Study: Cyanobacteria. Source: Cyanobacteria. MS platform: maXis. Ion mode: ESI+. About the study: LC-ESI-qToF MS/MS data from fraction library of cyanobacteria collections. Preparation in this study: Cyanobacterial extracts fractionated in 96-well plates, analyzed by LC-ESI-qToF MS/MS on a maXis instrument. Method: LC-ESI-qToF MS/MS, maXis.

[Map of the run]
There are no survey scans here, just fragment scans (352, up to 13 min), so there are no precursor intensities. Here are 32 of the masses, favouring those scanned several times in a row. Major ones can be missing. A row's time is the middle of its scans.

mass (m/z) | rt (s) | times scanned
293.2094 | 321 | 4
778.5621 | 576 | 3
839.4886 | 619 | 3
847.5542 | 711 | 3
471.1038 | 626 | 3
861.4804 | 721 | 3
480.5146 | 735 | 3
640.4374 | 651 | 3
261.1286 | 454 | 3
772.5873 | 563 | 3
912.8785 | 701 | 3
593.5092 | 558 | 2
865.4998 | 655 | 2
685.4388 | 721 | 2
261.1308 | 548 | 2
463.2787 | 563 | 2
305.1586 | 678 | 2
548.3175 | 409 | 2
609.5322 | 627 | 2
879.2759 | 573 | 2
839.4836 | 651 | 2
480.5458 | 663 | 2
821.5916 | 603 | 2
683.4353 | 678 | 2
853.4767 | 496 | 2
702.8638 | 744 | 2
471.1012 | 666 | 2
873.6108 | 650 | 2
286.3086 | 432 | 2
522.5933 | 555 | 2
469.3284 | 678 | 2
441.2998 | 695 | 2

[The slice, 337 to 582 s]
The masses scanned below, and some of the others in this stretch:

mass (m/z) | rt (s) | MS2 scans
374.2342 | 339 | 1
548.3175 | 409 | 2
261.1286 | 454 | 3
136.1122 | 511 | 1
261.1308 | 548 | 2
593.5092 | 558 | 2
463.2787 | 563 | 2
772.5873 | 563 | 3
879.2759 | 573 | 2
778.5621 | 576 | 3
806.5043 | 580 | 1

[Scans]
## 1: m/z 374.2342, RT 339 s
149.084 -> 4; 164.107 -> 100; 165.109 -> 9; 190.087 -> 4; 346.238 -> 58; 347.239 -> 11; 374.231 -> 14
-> Tentative composition C22H32NO4+. Confidence 0.53.
Assigned peaks:
  374.231 precursor
  346.238 C21H32NO3+
  190.087 C11H12NO2+
  164.107 C10H14NO+

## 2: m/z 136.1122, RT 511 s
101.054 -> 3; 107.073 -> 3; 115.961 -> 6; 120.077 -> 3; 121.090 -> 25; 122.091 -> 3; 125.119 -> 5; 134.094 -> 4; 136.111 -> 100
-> Tentative composition C9H14N+. This scan alone may not settle the call.

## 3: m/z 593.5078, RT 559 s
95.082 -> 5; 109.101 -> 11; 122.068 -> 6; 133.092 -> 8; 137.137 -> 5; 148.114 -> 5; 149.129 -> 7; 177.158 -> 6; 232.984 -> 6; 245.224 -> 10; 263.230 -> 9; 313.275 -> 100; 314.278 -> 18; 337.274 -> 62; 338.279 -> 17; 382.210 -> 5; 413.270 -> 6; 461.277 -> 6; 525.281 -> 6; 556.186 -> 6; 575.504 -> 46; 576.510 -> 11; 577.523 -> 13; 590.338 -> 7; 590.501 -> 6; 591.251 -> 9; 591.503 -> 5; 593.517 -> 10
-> Tentative composition C37H69O5+.
Assigned peaks:
  593.517 precursor
  575.504 C37H67O4+
  337.274 C21H37O3+
  313.275 C19H37O3+
  245.224 C18H29+
  109.101 C8H13+

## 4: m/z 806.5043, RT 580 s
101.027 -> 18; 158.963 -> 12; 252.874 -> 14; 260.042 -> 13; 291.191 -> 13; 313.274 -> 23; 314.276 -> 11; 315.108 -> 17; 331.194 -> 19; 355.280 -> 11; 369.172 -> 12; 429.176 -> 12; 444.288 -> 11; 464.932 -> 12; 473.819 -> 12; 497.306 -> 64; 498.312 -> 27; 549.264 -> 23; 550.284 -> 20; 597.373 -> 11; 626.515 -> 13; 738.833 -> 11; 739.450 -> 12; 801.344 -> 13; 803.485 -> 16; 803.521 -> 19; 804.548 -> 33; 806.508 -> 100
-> Tentative composition C43H74NaO12+. The selected precursor is its M+1 isotope peak. Confidence 0.61.

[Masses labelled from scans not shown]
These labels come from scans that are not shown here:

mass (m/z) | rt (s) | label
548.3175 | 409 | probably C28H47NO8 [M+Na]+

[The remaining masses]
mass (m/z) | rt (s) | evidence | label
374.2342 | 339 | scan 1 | tentatively C22H32NO4+
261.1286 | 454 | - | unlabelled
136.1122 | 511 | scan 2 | tentatively C9H14N+
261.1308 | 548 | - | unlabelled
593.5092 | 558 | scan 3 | tentatively C37H69O5+
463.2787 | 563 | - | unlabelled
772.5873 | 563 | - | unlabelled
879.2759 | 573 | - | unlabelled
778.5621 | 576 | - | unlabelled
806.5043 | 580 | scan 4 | perhaps an isotope peak of C43H74NaO12+